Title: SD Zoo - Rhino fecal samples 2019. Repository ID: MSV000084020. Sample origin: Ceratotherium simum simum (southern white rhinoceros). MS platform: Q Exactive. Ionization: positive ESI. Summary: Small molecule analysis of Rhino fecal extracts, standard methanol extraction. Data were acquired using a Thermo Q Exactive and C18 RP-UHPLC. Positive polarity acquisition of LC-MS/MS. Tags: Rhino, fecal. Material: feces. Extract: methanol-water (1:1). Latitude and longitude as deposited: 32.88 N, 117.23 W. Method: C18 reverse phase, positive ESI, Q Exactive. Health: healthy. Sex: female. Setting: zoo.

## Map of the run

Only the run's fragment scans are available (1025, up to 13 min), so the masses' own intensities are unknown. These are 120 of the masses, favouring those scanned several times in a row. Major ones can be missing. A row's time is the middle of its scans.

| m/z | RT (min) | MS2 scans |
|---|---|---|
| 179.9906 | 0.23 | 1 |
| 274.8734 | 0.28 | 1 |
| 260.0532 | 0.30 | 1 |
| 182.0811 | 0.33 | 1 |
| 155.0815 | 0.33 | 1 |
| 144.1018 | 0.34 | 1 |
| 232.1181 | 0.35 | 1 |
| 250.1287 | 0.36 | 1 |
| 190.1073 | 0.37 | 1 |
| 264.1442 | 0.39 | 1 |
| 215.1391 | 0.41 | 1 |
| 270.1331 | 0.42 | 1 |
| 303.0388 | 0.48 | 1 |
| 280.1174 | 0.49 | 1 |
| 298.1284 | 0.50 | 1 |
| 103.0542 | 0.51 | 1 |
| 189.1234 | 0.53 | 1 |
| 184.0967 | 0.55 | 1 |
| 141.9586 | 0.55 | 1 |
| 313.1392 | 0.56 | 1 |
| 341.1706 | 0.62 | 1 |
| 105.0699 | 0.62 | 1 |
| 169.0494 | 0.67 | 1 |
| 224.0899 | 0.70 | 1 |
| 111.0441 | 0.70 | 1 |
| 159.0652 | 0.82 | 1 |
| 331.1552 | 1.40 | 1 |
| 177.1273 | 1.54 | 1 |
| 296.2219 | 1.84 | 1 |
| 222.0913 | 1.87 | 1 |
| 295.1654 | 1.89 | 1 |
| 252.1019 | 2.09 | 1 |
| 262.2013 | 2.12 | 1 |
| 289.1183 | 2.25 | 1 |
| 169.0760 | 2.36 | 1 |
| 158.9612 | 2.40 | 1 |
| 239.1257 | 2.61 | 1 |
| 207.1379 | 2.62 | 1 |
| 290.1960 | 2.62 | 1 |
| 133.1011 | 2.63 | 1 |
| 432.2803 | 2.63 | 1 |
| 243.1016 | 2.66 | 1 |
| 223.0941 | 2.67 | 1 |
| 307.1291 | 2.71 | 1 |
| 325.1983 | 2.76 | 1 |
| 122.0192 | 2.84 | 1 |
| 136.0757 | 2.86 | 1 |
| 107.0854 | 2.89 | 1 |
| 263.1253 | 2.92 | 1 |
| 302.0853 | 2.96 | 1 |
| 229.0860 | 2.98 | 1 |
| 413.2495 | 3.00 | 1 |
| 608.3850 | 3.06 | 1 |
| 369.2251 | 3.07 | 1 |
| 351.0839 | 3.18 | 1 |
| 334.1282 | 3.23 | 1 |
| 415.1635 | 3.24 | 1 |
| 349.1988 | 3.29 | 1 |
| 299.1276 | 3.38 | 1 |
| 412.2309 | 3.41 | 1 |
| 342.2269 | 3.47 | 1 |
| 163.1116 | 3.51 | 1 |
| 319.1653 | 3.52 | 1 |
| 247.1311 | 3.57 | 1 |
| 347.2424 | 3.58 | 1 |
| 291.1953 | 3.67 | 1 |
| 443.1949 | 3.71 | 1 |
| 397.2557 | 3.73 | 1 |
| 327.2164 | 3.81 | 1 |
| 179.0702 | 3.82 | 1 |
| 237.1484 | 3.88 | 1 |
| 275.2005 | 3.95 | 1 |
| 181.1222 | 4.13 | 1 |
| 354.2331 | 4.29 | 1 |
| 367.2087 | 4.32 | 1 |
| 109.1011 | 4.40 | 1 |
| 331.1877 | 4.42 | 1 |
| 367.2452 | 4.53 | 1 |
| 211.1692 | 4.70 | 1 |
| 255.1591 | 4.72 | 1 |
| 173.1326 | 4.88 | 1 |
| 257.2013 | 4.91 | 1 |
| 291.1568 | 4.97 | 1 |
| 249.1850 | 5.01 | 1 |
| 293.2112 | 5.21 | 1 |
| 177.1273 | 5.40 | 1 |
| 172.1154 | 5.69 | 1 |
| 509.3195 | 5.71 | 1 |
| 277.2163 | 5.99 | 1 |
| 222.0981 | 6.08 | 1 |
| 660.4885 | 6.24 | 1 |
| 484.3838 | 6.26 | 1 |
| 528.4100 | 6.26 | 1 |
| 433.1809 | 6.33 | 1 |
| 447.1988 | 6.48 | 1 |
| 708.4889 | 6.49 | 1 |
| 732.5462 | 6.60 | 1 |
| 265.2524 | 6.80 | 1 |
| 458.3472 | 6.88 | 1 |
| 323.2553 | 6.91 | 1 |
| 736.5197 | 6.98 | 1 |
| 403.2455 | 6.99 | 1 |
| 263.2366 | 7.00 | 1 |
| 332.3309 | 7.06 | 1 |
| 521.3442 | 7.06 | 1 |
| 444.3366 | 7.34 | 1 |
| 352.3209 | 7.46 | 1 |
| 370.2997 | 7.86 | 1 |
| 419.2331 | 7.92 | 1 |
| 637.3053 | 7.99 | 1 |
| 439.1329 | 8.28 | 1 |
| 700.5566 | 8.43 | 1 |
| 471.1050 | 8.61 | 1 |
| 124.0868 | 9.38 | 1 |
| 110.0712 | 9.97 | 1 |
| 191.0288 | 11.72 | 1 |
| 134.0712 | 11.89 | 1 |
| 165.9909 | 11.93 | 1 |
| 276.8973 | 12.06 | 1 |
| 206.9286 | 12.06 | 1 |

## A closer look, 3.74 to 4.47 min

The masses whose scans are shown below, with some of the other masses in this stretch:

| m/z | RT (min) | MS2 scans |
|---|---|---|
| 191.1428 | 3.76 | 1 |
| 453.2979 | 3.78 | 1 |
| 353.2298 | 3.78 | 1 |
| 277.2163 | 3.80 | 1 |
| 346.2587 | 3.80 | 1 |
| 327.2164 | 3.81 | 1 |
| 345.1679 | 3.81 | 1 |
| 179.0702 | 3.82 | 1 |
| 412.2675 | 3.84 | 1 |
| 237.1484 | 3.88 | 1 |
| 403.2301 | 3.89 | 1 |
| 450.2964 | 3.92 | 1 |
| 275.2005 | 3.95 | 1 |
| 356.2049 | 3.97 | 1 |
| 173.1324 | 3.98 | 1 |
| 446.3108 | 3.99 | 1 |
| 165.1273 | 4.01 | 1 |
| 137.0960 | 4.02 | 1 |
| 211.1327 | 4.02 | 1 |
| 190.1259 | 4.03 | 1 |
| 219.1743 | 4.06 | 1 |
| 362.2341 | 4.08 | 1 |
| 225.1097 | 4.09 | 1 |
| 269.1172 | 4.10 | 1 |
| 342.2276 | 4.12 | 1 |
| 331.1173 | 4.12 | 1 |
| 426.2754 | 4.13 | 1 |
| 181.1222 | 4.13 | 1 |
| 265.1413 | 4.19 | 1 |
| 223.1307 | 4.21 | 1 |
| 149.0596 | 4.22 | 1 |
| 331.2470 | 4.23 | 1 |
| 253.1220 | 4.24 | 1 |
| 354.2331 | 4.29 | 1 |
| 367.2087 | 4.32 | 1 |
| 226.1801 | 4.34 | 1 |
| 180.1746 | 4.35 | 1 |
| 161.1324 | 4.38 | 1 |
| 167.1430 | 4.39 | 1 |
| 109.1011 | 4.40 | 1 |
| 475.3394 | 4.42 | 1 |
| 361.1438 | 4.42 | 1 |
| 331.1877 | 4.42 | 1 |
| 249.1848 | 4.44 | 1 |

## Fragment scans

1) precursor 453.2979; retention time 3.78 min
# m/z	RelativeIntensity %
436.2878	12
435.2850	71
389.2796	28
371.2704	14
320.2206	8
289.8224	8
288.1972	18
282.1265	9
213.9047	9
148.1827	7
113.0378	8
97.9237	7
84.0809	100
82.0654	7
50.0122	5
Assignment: Fragments with one fitting formula: 84.0809 C5H10N+, 82.0654 C5H8N+. Possible markers: 84.0809 (lysine or pipecolate immonium).

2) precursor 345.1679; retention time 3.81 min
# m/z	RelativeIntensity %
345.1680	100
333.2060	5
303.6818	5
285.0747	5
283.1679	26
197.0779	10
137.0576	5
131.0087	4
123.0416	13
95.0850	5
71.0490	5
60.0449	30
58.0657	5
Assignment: Fragments with one fitting formula: 95.0850 C7H11+, 71.0490 C4H7O+, 60.0449 C2H6NO+, 58.0657 C3H8N+.

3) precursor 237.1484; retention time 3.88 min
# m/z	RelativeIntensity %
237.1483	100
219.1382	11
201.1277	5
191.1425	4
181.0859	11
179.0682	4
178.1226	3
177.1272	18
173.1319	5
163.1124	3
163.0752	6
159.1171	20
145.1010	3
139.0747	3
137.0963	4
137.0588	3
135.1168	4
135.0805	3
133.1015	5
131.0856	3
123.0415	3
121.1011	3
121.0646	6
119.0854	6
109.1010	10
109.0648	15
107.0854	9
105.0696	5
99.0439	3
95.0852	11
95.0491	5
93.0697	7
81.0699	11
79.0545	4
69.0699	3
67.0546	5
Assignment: Likely formula C14H20O3 ([M+H]+, ion C14H21O3+).
Fragment ions: 237.1483 C14H21O3+ (precursor); 219.1382 C14H19O2+; 201.1277 C14H17O+; 191.1425 C13H19O+; 181.0859 C10H13O3+; 177.1272 C12H17O+; 173.1319 C13H17+; 163.1124 C11H15O+; 163.0752 C10H11O2+; 159.1171 C12H15+; 145.1010 C11H13+; 139.0747 C8H11O2+; 137.0963 C9H13O+; 137.0588 C8H9O2+; 135.1168 C10H15+; 135.0805 C9H11O+; 133.1015 C10H13+; 131.0856 C10H11+; 121.1011 C9H13+; 121.0646 C8H9O+; 119.0854 C9H11+; 109.1010 C8H13+; 109.0648 C7H9O+; 107.0854 C8H11+; 105.0696 C8H9+; 99.0439 C5H7O2+; 95.0852 C7H11+; 95.0491 C6H7O+; 93.0697 C7H9+; 81.0699 C6H9+; 79.0545 C6H7+; 69.0699 C5H9+; 67.0546 C5H7+

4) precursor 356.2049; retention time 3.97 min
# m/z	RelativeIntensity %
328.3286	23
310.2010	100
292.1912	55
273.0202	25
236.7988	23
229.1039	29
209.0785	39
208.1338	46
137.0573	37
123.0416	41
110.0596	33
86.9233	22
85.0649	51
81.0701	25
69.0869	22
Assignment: Fragments with one fitting formula: 110.0596 C6H8NO+, 85.0649 C5H9O+, 81.0701 C6H9+.

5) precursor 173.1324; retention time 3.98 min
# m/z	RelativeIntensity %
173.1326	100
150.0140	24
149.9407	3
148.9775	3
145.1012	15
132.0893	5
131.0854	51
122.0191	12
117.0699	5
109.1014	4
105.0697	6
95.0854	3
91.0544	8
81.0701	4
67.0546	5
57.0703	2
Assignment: Composition C13H17+; not identified further.
Fragment ions: 173.1326 C13H17+ (precursor); 145.1012 C11H13+; 131.0854 C10H11+; 117.0699 C9H9+; 109.1014 C8H13+; 105.0697 C8H9+; 95.0854 C7H11+; 91.0544 C7H7+; 81.0701 C6H9+; 67.0546 C5H7+; 57.0703 C4H9+
Structure candidates for C13H18O [M+H-H2O]+, most likely first: 1,4,4-trimethyl-2,3-dihydronaphthalen-1-ol, CC1(C)CCC(C)(O)c2ccccc21: 0.06; 2-(5,6,7,8-tetrahydronaphthalen-2-yl)propan-2-ol, CC(C)(O)c1ccc2c(c1)CCCC2: 0.04; 2-(5,6,7,8-tetrahydronaphthalen-1-yl)propan-2-ol, CC(C)(O)c1cccc2c1CCCC2: 0.03; other: 0.87

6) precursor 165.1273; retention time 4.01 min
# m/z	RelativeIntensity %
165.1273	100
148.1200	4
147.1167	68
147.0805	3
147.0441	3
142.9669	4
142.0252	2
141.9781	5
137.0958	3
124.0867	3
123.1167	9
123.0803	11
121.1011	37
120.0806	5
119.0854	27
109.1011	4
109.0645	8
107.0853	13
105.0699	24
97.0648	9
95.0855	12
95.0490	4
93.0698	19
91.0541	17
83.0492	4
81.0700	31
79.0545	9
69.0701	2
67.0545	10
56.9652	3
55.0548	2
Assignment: Composition C11H17O+; not identified further. Class: Organooxygen compounds.
Fragment ions: 165.1273 C11H17O+ (precursor); 147.1167 C11H15+; 123.1167 C9H15+; 123.0803 C8H11O+; 121.1011 C9H13+; 119.0854 C9H11+; 109.1011 C8H13+; 109.0645 C7H9O+; 107.0853 C8H11+; 105.0699 C8H9+; 97.0648 C6H9O+; 95.0855 C7H11+; 95.0490 C6H7O+; 93.0698 C7H9+; 91.0541 C7H7+; 83.0492 C5H7O+; 81.0700 C6H9+; 79.0545 C6H7+; 67.0545 C5H7+

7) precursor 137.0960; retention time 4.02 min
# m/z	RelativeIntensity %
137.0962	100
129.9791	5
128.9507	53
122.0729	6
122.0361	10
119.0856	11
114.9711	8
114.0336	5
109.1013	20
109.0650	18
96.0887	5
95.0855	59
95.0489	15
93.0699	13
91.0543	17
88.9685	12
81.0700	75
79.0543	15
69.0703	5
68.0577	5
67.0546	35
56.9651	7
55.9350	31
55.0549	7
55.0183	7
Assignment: Composition C9H13O+; not identified further.
Fragment ions: 137.0962 C9H13O+ (precursor); 119.0856 C9H11+; 109.1013 C8H13+; 109.0650 C7H9O+; 95.0855 C7H11+; 95.0489 C6H7O+; 93.0699 C7H9+; 91.0543 C7H7+; 81.0700 C6H9+; 79.0543 C6H7+; 69.0703 C5H9+; 67.0546 C5H7+; 55.0549 C4H7+; 55.0183 C3H3O+

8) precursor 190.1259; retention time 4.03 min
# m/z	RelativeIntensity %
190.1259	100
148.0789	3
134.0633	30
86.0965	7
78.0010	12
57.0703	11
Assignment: Likely formula C9H19NOS ([M+H]+, ion C9H20NOS+).
Fragment ions: 190.1259 C9H20NOS+ (precursor); 148.0789 C6H14NOS+; 134.0633 C5H12NOS+; 86.0965 C5H12N+; 78.0010 CH4NOS+; 57.0703 C4H9+

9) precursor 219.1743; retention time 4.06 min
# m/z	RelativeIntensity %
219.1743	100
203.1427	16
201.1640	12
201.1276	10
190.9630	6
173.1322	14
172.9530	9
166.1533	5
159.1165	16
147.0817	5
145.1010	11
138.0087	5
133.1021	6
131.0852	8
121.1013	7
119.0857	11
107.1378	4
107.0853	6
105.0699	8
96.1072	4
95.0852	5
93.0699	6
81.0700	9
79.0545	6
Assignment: Composition C15H23O+; not identified further.
Fragment ions: 219.1743 C15H23O+ (precursor); 203.1427 C14H19O+; 201.1640 C15H21+; 173.1322 C13H17+; 159.1165 C12H15+; 145.1010 C11H13+; 133.1021 C10H13+; 131.0852 C10H11+; 121.1013 C9H13+; 119.0857 C9H11+; 107.0853 C8H11+; 105.0699 C8H9+; 95.0852 C7H11+; 93.0699 C7H9+; 81.0700 C6H9+; 79.0545 C6H7+

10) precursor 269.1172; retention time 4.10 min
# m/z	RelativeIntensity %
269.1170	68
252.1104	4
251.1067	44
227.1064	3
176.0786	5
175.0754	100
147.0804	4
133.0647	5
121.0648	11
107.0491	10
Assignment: Composition C17H17O3+; not identified further.
Fragment ions: 269.1170 C17H17O3+ (precursor); 251.1067 C17H15O2+; 175.0754 C11H11O2+; 133.0647 C9H9O+; 121.0648 C8H9O+; 107.0491 C7H7O+

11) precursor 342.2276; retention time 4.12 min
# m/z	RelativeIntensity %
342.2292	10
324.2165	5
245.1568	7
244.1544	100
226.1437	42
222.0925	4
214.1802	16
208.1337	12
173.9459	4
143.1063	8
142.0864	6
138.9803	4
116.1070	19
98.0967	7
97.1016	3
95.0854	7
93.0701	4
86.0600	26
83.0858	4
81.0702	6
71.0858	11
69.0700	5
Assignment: Best ion formula, uncertain: C18H32NO5+.
Fragment ions: 342.2292 C18H32NO5+ (precursor); 324.2165 C18H30NO4+; 244.1544 C12H22NO4+; 226.1437 C12H20NO3+; 214.1802 C12H24NO2+; 208.1337 C12H18NO2+; 143.1063 C8H15O2+; 142.0864 C7H12NO2+; 116.1070 C6H14NO+; 98.0967 C6H12N+; 95.0854 C7H11+; 93.0701 C7H9+; 86.0600 C4H8NO+; 83.0858 C6H11+; 81.0702 C6H9+; 71.0858 C5H11+; 69.0700 C5H9+

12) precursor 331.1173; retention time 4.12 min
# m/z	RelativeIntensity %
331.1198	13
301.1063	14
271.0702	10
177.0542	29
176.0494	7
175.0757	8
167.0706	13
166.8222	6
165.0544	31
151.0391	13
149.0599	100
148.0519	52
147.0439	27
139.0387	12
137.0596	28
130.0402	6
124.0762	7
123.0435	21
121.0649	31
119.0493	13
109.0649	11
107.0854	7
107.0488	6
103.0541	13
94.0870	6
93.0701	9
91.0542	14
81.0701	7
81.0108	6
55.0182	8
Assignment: Composition C18H19O6+; not identified further.
Fragment ions: 331.1198 C18H19O6+ (precursor); 301.1063 C17H17O5+; 177.0542 C10H9O3+; 175.0757 C11H11O2+; 167.0706 C9H11O3+; 165.0544 C9H9O3+; 151.0391 C8H7O3+; 149.0599 C9H9O2+; 148.0519 C9H8O2+•; 147.0439 C9H7O2+; 139.0387 C7H7O3+; 137.0596 C8H9O2+; 123.0435 C7H7O2+; 121.0649 C8H9O+; 119.0493 C8H7O+; 109.0649 C7H9O+; 107.0854 C8H11+; 107.0488 C7H7O+; 103.0541 C8H7+; 93.0701 C7H9+; 91.0542 C7H7+; 81.0701 C6H9+; 55.0182 C3H3O+

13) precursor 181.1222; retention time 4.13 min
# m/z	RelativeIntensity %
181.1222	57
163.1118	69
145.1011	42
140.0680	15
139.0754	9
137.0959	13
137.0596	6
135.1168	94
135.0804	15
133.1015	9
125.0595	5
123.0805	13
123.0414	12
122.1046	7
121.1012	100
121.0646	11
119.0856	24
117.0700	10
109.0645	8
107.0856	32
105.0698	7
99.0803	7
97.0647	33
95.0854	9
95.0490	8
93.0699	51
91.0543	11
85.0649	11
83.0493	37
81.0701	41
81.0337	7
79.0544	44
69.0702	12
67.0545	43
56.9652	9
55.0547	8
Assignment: Composition C11H17O2+; not identified further.
Fragment ions: 181.1222 C11H17O2+ (precursor); 163.1118 C11H15O+; 145.1011 C11H13+; 139.0754 C8H11O2+; 137.0959 C9H13O+; 137.0596 C8H9O2+; 135.1168 C10H15+; 135.0804 C9H11O+; 133.1015 C10H13+; 125.0595 C7H9O2+; 123.0805 C8H11O+; 121.1012 C9H13+; 121.0646 C8H9O+; 119.0856 C9H11+; 117.0700 C9H9+; 109.0645 C7H9O+; 107.0856 C8H11+; 105.0698 C8H9+; 99.0803 C6H11O+; 97.0647 C6H9O+; 95.0854 C7H11+; 95.0490 C6H7O+; 93.0699 C7H9+; 91.0543 C7H7+; 85.0649 C5H9O+; 83.0493 C5H7O+; 81.0701 C6H9+; 81.0337 C5H5O+; 79.0544 C6H7+; 69.0702 C5H9+; 67.0545 C5H7+; 55.0547 C4H7+

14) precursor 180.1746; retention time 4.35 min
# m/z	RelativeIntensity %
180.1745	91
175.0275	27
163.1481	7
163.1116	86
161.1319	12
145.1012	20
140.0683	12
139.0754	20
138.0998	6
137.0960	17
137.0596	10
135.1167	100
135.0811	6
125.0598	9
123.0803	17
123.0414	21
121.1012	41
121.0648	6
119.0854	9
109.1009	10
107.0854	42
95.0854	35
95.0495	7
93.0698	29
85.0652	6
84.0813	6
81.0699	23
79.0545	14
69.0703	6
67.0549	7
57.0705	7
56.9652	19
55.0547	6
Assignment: Composition C12H22N+; not identified further. May be an in-source fragment.
Fragment ions: 180.1745 C12H22N+ (precursor); 163.1481 C12H19+; 135.1167 C10H15+; 121.1012 C9H13+; 109.1009 C8H13+; 107.0854 C8H11+; 95.0854 C7H11+; 93.0698 C7H9+; 84.0813 C5H10N+; 81.0699 C6H9+; 79.0545 C6H7+; 69.0703 C5H9+; 67.0549 C5H7+; 57.0705 C4H9+; 55.0547 C4H7+

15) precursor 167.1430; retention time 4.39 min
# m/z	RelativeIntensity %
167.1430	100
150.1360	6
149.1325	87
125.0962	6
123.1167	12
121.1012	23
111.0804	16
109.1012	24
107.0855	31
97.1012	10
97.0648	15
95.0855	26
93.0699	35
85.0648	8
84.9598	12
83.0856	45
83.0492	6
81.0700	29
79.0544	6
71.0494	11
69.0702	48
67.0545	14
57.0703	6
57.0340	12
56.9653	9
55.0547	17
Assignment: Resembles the [M+H-H2O]+ spectrum of Citronellic acid (CC(C)=CCCC(C)CC(=O)O, m/z 153.1274); the precursor differs by +CH2. That gives C11H19O+. Most simply one more CH2 (methylated form or homolog), position undetermined.
Fragment ions: 167.1430 C11H19O+ (precursor); 149.1325 C11H17+; 125.0962 C8H13O+; 123.1167 C9H15+; 121.1012 C9H13+; 111.0804 C7H11O+; 109.1012 C8H13+; 107.0855 C8H11+; 97.1012 C7H13+; 97.0648 C6H9O+; 95.0855 C7H11+; 93.0699 C7H9+; 85.0648 C5H9O+; 83.0856 C6H11+; 83.0492 C5H7O+; 81.0700 C6H9+; 79.0544 C6H7+; 71.0494 C4H7O+; 69.0702 C5H9+; 67.0545 C5H7+; 57.0703 C4H9+; 57.0340 C3H5O+; 55.0547 C4H7+

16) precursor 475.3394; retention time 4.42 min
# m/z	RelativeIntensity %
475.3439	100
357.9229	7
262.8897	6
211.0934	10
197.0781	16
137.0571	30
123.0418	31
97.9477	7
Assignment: Formula candidates: C27H48NaO5+, score 0.11.

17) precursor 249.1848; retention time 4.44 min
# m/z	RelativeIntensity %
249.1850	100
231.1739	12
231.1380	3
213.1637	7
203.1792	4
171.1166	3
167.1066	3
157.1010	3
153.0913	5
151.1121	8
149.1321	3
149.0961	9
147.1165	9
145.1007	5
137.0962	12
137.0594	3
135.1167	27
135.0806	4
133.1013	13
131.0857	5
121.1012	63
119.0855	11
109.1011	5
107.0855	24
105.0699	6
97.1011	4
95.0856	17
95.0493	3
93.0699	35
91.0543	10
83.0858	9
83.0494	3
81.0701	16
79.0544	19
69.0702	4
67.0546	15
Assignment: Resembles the [M+H-H2O]+ spectrum of FA 18:3;O (m/z 277.2162); the precursor differs by -C2H4. Ion formula C16H25O2+. The formula is firmer than the structure.
Fragment ions: 249.1850 C16H25O2+ (precursor); 231.1739 C16H23O+; 213.1637 C16H21+; 171.1166 C13H15+; 149.1321 C11H17+; 149.0961 C10H13O+; 147.1165 C11H15+; 145.1007 C11H13+; 137.0962 C9H13O+; 135.1167 C10H15+; 133.1013 C10H13+; 131.0857 C10H11+; 121.1012 C9H13+; 119.0855 C9H11+; 109.1011 C8H13+; 107.0855 C8H11+; 105.0699 C8H9+; 97.1011 C7H13+; 95.0856 C7H11+; 95.0493 C6H7O+; 93.0699 C7H9+; 91.0543 C7H7+; 83.0858 C6H11+; 83.0494 C5H7O+; 81.0701 C6H9+; 79.0544 C6H7+; 69.0702 C5H9+; 67.0546 C5H7+

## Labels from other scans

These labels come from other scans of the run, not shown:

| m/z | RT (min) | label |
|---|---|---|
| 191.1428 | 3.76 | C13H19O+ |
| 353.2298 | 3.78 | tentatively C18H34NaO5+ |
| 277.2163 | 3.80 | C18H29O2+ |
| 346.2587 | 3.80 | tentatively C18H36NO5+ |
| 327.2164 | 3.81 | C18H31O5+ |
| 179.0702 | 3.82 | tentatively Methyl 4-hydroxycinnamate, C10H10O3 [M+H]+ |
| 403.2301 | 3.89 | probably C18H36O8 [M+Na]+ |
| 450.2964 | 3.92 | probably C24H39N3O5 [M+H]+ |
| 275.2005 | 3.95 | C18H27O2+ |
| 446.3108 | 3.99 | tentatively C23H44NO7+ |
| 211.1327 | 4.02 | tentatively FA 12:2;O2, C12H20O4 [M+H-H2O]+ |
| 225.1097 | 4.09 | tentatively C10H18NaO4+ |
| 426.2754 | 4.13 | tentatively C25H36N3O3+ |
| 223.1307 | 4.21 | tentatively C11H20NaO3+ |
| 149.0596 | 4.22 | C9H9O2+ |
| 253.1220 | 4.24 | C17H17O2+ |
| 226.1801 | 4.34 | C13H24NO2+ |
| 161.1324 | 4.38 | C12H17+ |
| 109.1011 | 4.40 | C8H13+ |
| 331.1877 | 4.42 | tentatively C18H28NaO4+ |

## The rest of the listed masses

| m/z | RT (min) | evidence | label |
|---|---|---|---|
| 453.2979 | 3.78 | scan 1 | unknown |
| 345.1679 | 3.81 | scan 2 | unknown |
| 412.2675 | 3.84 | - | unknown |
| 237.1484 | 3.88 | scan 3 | probably C14H20O3 [M+H]+ |
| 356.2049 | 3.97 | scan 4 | unknown |
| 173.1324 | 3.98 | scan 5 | C13H17+ |
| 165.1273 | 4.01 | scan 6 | C11H17O+ |
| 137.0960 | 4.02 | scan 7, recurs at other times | C9H13O+ (perhaps background, or a peak's tail) |
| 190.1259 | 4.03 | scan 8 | probably C9H19NOS [M+H]+ |
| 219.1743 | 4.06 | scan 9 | C15H23O+ |
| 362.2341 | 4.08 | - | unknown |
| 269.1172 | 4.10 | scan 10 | C17H17O3+ |
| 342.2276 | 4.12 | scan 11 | tentatively C18H32NO5+ |
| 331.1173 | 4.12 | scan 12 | C18H19O6+ |
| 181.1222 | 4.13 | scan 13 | C11H17O2+ |
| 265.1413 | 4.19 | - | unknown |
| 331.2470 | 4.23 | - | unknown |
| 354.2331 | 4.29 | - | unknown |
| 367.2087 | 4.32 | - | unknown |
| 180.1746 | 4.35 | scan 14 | C12H22N+ |
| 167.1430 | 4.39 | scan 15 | C11H19O+ |
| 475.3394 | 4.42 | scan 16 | unknown |
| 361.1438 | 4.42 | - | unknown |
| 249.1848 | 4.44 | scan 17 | C16H25O2+ |